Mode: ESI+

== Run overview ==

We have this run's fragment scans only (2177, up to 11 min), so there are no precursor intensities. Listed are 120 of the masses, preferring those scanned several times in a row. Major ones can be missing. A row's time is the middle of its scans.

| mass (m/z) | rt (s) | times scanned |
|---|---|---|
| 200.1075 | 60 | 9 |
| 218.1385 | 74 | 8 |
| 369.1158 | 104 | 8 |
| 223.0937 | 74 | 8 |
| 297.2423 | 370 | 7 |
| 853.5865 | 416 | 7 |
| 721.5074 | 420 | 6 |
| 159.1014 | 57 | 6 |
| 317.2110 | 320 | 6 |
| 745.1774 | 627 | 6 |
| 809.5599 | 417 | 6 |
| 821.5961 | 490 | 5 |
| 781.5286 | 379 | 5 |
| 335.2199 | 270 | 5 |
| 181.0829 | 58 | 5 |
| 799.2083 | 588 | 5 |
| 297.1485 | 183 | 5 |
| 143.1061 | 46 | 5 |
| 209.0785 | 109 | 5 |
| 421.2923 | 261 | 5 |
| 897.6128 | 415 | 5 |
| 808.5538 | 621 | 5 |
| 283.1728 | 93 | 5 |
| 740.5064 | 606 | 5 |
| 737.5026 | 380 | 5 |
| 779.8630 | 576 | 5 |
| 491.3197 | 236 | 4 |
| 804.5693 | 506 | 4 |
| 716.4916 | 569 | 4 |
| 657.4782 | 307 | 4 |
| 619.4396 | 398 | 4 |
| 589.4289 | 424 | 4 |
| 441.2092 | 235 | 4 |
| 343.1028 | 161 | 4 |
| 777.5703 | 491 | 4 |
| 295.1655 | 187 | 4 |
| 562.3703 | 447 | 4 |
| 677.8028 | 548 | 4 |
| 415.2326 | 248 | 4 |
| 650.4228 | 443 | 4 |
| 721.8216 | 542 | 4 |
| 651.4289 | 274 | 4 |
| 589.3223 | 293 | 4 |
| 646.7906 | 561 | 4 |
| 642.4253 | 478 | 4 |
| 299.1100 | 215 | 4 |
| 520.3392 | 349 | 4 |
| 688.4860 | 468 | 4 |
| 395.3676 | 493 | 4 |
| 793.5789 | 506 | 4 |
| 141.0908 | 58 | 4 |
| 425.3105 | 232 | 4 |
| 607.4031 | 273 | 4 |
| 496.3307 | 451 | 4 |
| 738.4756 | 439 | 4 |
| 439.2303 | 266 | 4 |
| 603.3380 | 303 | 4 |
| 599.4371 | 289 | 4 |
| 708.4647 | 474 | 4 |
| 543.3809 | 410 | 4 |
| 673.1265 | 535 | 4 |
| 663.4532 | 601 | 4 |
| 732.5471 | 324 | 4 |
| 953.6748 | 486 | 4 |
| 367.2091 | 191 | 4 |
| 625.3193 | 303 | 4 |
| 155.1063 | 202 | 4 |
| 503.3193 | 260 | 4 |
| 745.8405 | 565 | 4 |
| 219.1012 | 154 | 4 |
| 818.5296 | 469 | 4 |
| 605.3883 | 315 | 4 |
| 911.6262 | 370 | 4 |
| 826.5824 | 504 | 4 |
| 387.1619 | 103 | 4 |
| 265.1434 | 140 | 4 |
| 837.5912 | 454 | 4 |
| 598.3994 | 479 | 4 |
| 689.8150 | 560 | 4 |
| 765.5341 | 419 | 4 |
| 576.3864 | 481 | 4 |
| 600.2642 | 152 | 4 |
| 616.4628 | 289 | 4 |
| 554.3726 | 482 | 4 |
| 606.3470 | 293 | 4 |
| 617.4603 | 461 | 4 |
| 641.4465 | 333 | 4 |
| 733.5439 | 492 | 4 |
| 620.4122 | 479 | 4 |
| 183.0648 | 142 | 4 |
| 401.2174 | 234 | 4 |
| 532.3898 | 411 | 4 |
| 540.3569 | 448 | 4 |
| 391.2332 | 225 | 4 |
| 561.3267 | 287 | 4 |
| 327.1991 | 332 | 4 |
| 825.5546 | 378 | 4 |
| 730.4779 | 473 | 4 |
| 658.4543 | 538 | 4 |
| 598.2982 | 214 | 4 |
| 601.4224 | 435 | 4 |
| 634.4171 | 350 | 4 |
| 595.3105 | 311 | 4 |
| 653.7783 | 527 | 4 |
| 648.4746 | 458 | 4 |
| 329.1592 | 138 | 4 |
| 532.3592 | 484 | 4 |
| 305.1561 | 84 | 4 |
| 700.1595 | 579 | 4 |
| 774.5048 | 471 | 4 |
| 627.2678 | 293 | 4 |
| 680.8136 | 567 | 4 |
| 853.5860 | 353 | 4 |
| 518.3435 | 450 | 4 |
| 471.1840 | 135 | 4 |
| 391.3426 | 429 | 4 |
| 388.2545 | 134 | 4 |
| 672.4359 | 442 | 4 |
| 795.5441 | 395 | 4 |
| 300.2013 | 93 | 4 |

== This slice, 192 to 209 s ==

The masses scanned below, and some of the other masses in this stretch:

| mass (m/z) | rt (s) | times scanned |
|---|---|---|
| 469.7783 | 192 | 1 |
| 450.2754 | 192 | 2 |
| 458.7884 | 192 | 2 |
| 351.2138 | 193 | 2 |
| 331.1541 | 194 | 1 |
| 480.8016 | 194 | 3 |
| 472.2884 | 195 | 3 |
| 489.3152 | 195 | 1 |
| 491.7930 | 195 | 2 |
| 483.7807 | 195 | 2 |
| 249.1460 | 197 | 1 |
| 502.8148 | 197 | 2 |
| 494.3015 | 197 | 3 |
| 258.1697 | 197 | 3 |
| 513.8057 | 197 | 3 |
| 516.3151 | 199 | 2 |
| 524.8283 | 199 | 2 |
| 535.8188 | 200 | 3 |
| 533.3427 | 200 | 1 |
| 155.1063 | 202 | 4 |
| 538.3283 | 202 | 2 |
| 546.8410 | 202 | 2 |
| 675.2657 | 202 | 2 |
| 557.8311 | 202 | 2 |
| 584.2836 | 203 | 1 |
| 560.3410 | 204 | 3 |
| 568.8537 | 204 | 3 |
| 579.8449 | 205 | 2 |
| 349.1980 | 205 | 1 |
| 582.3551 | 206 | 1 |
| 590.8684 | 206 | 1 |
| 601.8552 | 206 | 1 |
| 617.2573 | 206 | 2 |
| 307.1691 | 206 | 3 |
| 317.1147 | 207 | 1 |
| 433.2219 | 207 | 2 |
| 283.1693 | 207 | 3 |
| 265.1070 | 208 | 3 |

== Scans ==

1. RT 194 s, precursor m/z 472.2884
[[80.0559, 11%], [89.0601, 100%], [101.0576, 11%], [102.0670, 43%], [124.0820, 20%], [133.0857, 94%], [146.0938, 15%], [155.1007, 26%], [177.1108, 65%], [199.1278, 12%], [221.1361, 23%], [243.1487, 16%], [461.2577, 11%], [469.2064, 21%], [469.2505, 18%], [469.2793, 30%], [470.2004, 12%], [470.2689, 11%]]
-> Best ion formula, uncertain: C24H42NO8+. This scan alone may not settle the call.
Annotated peaks:
  m/z 89.0601 C4H9O2+
  m/z 133.0857 C6H13O3+
  m/z 177.1108 C8H17O4+

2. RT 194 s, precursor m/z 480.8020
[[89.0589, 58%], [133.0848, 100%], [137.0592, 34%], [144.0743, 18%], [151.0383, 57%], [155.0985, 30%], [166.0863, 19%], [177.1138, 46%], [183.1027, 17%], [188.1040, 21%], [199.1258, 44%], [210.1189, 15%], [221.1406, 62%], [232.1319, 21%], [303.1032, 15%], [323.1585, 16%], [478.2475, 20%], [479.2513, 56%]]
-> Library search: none. Formula: undetermined. Low-mass fragments fit 89.0589 C4H9O2+. Possible markers: 89.0589 (polyethylene glycol unit).

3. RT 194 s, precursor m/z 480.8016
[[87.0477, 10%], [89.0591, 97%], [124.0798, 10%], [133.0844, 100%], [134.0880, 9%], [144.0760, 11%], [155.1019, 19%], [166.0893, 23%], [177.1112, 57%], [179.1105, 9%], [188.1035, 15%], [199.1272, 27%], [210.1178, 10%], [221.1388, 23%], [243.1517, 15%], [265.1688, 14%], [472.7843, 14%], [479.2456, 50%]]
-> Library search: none. Formula: undetermined. Low-mass fragments fit 144.0760 C5H10N3O2+, 89.0591 C4H9O2+. Possible markers: 89.0591 (polyethylene glycol unit).

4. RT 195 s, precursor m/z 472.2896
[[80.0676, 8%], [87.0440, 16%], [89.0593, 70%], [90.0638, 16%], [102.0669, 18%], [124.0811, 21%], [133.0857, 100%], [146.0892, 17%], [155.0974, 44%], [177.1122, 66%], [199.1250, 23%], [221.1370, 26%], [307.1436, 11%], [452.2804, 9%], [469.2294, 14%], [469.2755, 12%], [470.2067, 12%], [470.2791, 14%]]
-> Best ion formula, uncertain: C24H42NO8+. This scan alone may not settle the call.
Annotated peaks:
  m/z 87.0440 C4H7O2+
  m/z 89.0593 C4H9O2+
  m/z 133.0857 C6H13O3+
  m/z 177.1122 C8H17O4+
  m/z 221.1370 C10H21O5+

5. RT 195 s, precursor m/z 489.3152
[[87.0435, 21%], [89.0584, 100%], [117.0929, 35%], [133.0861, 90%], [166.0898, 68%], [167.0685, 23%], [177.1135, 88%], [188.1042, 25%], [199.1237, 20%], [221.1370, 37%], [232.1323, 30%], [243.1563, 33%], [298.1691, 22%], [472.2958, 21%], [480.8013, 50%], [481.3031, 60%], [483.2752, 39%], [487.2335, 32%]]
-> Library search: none. Formula: undetermined. Low-mass fragments fit 133.0861 C6H13O3+, 87.0435 C4H7O2+. Possible markers: 133.0861 (polyethylene glycol unit).

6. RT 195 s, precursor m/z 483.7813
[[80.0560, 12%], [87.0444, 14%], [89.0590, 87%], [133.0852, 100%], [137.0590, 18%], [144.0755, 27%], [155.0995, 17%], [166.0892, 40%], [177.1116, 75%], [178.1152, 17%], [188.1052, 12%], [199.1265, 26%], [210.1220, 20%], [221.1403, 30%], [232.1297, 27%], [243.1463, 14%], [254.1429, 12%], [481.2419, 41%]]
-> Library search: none. Formula: undetermined. Low-mass fragments fit 144.0755 C5H10N3O2+, 89.0590 C4H9O2+, 87.0444 C4H7O2+. Possible markers: 89.0590 (polyethylene glycol unit).

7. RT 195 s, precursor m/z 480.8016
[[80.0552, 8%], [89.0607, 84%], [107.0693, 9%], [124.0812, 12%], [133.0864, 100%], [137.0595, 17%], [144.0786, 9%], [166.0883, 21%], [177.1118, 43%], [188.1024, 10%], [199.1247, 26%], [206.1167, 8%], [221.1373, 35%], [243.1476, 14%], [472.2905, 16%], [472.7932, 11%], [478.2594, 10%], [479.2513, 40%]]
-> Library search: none. Formula: undetermined. Low-mass fragments fit 133.0864 C6H13O3+, 107.0693 C4H11O3+. Possible markers: 133.0864 (polyethylene glycol unit).

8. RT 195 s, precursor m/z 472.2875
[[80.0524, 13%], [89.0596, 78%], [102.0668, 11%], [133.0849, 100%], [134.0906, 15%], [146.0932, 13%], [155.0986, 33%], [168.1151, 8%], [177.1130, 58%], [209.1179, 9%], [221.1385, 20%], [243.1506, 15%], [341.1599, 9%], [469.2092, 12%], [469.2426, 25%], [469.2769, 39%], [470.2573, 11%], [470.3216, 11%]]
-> Best ion formula, uncertain: C24H42NO8+. This scan alone may not settle the call.

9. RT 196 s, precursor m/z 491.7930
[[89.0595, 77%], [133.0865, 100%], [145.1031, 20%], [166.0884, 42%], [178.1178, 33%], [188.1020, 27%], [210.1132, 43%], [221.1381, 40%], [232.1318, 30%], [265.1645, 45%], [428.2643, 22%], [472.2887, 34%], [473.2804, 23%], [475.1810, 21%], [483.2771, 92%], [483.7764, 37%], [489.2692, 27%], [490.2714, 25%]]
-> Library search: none. Formula: undetermined. Low-mass fragments fit 133.0865 C6H13O3+, 89.0595 C4H9O2+. Possible markers: 133.0865 (polyethylene glycol unit), 89.0595 (polyethylene glycol unit).

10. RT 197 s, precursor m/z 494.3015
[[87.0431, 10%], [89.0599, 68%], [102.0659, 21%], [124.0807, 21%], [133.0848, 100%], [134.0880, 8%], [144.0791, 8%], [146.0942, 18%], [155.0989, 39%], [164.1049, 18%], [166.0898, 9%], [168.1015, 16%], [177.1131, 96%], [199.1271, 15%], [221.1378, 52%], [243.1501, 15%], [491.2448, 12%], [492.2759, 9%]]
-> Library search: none. Formula: undetermined. Low-mass fragments fit 89.0599 C4H9O2+, 87.0431 C4H7O2+. Possible markers: 89.0599 (polyethylene glycol unit).

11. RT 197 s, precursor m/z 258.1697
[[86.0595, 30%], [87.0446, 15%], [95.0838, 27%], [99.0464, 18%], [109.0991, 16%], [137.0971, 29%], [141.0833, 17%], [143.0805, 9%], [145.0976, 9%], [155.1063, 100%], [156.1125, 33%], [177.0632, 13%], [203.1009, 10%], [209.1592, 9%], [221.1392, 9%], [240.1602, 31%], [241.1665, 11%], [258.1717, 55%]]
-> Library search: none. Formula: undetermined. Low-mass fragments fit 87.0446 C4H7O2+, 86.0595 C4H8NO+.

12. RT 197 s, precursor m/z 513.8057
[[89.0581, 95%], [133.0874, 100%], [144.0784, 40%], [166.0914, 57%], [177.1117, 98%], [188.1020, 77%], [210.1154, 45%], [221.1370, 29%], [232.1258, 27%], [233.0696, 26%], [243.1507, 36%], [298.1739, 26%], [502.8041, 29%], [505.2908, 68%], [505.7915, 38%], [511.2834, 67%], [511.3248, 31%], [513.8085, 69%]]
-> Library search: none. Formula: undetermined.

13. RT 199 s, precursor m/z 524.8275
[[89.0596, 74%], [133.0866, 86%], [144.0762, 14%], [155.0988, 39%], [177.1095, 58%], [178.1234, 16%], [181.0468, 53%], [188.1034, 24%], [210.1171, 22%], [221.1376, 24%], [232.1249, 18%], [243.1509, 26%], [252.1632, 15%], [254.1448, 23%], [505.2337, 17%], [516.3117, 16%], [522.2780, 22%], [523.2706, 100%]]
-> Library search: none. Formula: undetermined. Low-mass fragments fit 144.0762 C5H10N3O2+, 89.0596 C4H9O2+. Possible markers: 89.0596 (polyethylene glycol unit).

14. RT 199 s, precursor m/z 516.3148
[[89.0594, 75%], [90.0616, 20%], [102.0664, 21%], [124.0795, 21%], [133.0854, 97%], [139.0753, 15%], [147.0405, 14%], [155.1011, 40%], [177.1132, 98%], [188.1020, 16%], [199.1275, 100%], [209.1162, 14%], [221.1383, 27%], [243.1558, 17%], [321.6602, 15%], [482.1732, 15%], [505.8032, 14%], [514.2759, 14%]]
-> Best ion formula, uncertain: C26H46NO9+. This scan alone may not settle the call.

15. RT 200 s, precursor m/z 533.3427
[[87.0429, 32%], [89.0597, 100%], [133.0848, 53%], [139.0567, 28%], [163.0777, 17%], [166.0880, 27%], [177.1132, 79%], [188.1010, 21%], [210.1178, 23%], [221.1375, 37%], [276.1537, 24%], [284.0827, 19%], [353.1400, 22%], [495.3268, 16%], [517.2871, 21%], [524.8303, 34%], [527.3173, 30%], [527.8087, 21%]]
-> Best ion formula, uncertain: C26H49N2O9+. Another ion of the same compound would help confirm this.

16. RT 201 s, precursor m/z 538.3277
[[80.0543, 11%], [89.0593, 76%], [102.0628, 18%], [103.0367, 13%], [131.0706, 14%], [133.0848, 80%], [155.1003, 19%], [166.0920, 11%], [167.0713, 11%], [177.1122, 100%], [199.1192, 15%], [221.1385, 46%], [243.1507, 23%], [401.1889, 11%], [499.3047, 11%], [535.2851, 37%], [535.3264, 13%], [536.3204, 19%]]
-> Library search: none. Formula: undetermined. Low-mass fragments fit 131.0706 C6H11O3+, 89.0593 C4H9O2+. Possible markers: 89.0593 (polyethylene glycol unit).

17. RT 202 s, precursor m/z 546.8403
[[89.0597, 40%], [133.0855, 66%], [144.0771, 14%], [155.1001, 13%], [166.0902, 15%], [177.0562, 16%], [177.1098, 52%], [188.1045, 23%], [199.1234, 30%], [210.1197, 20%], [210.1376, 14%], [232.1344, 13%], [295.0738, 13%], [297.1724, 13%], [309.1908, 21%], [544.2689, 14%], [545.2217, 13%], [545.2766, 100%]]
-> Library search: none. Formula: undetermined. Low-mass fragments fit 89.0597 C4H9O2+. Possible markers: 89.0597 (polyethylene glycol unit).

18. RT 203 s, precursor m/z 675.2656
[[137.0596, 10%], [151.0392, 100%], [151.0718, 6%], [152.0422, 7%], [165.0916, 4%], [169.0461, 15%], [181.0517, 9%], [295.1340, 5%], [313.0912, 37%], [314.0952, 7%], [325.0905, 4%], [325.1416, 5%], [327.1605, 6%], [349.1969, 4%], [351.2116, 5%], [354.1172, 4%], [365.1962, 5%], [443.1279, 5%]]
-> Best ion formula, uncertain: C34H43O14+. This scan alone may not settle the call.
Ranked candidates for C34H42O14 [M+H]+:
  COc1cc(CC(CO)C(CO)Cc2ccc(OC3OC(COC(=O)c4ccc(O)c(OC)c4)C(O)C(O)C3O)c(OC)c2)ccc1O 0.15
  none of these 0.85
Annotated peaks:
  m/z 137.0596 C8H9O2+
  m/z 151.0392 C8H7O3+
  m/z 165.0916 C10H13O2+
  m/z 313.0912 C14H17O8+
  m/z 325.0905 C15H17O8+
  m/z 325.1416 C20H21O4+
  m/z 351.2116 C27H27+
  m/z 365.1962 C20H29O6+

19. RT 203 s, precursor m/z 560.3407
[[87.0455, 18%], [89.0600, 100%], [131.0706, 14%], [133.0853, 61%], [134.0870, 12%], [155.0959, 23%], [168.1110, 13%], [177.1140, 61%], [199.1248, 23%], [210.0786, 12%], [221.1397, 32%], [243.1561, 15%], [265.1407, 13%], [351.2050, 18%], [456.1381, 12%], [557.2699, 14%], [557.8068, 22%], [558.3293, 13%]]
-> Best ion formula, uncertain: C28H50NO10+. This scan alone may not settle the call.
Annotated peaks:
  m/z 89.0600 C4H9O2+
  m/z 131.0706 C6H11O3+
  m/z 133.0853 C6H13O3+
  m/z 177.1140 C11H15NO+•
  m/z 221.1397 C13H19NO2+•
  m/z 351.2050 C19H29NO5+•

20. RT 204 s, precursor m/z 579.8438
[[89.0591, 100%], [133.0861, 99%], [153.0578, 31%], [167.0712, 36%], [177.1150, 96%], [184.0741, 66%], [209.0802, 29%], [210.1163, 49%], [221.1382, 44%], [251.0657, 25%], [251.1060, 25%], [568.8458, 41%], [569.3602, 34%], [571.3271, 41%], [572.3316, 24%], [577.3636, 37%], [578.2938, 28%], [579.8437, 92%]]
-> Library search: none. Formula: undetermined. Low-mass fragments fit 133.0861 C6H13O3+, 89.0591 C4H9O2+. Possible markers: 133.0861 (polyethylene glycol unit), 89.0591 (polyethylene glycol unit).

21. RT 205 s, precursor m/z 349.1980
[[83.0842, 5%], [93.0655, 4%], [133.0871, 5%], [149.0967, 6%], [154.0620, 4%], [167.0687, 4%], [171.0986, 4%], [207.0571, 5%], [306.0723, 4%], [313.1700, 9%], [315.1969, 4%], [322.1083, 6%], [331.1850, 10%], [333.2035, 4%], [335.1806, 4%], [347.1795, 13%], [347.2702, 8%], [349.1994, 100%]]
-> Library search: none. Formula: undetermined.

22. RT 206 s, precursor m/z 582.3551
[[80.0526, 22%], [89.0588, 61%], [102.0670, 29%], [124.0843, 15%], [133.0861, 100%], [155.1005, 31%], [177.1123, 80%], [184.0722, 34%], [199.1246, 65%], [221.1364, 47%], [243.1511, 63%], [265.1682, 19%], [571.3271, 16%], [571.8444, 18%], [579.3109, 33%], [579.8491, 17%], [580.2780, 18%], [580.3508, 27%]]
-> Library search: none. Formula: undetermined. Low-mass fragments fit 133.0861 C6H13O3+, 89.0588 C4H9O2+. Possible markers: 133.0861 (polyethylene glycol unit), 89.0588 (polyethylene glycol unit).

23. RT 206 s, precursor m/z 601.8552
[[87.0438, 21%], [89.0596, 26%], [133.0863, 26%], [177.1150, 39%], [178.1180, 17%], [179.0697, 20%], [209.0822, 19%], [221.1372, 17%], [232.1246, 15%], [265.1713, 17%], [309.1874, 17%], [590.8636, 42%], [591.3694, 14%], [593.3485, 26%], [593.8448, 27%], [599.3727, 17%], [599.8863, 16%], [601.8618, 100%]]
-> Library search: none. Formula: undetermined. Low-mass fragments fit 133.0863 C6H13O3+, 89.0596 C4H9O2+, 87.0438 C4H7O2+. Possible markers: 133.0863 (polyethylene glycol unit), 89.0596 (polyethylene glycol unit).

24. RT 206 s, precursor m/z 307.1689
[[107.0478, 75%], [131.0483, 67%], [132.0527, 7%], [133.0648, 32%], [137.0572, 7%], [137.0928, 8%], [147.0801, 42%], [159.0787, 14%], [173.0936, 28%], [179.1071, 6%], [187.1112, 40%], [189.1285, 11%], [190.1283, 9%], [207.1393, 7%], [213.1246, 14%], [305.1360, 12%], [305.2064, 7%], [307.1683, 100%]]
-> The ion is C21H23O2+. Possibly formed in the source.
Annotated peaks:
  m/z 131.0483 C9H7O+
  m/z 133.0648 C9H9O+
  m/z 147.0801 C10H11O+
  m/z 179.1071 C11H15O2+
  m/z 187.1112 C13H15O+
  m/z 307.1683 C21H23O2+ (precursor)

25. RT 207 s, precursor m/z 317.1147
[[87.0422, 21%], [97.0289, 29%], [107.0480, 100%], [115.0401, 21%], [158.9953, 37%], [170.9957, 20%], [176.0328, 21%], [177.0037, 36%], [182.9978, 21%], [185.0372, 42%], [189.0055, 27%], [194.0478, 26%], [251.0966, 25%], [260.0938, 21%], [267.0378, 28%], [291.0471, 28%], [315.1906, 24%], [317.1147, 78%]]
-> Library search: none. Formula: undetermined. Low-mass fragments fit 97.0289 C5H5O2+.

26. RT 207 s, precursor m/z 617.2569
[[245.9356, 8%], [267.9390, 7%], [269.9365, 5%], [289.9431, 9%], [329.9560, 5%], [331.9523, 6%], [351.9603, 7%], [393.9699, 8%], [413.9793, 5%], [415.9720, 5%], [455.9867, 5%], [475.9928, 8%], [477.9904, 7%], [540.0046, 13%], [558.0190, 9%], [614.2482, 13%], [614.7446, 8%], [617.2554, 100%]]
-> Best ion formula, uncertain: C30H42NaO12+. This scan alone may not settle the call.

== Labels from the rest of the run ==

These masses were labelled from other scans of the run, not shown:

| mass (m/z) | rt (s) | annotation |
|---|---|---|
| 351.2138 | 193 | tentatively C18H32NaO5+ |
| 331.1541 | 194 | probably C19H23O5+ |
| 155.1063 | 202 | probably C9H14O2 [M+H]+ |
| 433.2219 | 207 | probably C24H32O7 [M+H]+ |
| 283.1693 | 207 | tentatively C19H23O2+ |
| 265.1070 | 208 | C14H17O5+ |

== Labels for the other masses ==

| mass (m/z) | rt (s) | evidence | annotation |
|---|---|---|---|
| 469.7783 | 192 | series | likely a PEG-type polymer or detergent, in a series with steps of C2H4O |
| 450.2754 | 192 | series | likely a PEG-type polymer or detergent, in a series with steps of C2H4O |
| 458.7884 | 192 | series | likely a PEG-type polymer or detergent, in a series with steps of C2H4O |
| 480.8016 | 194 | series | likely a PEG-type polymer or detergent, in a series with steps of C2H4O |
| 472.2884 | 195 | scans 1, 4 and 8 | tentatively C24H42NO8+, in a PEG-type series, so probably a contaminant |
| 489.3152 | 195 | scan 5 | no label |
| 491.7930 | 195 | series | likely a PEG-type polymer or detergent, in a series with steps of C2H4O |
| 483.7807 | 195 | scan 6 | no label |
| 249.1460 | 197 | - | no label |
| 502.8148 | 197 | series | likely a PEG-type polymer or detergent, in a series with steps of C2H4O |
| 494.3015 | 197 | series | likely a PEG-type polymer or detergent, in a series with steps of C2H4O |
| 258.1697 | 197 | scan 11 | no label |
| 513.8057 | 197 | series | likely a PEG-type polymer or detergent, in a series with steps of C2H4O |
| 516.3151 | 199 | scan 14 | tentatively C26H46NO9+, in a PEG-type series, so probably a contaminant |
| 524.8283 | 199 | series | likely a PEG-type polymer or detergent, in a series with steps of C2H4O |
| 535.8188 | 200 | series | likely a PEG-type polymer or detergent, in a series with steps of C2H4O |
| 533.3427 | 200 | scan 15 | tentatively C26H49N2O9+ |
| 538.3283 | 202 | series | likely a PEG-type polymer or detergent, in a series with steps of C2H4O |
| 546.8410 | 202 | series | likely a PEG-type polymer or detergent, in a series with steps of C2H4O |
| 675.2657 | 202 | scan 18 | tentatively C34H43O14+ |
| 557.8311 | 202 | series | likely a PEG-type polymer or detergent, in a series with steps of C2H4O |
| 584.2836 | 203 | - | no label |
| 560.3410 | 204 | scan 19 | tentatively C28H50NO10+, in a PEG-type series, so probably a contaminant |
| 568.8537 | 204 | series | likely a PEG-type polymer or detergent, in a series with steps of C2H4O |
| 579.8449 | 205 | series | likely a PEG-type polymer or detergent, in a series with steps of C2H4O |
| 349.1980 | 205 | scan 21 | no label |
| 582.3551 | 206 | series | likely a PEG-type polymer or detergent, in a series with steps of C2H4O |
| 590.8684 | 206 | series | likely a PEG-type polymer or detergent, in a series with steps of C2H4O |
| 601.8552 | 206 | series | likely a PEG-type polymer or detergent, in a series with steps of C2H4O |
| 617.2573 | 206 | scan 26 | tentatively C30H42NaO12+ |
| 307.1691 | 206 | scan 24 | probably C21H23O2+ |
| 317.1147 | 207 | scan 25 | no label |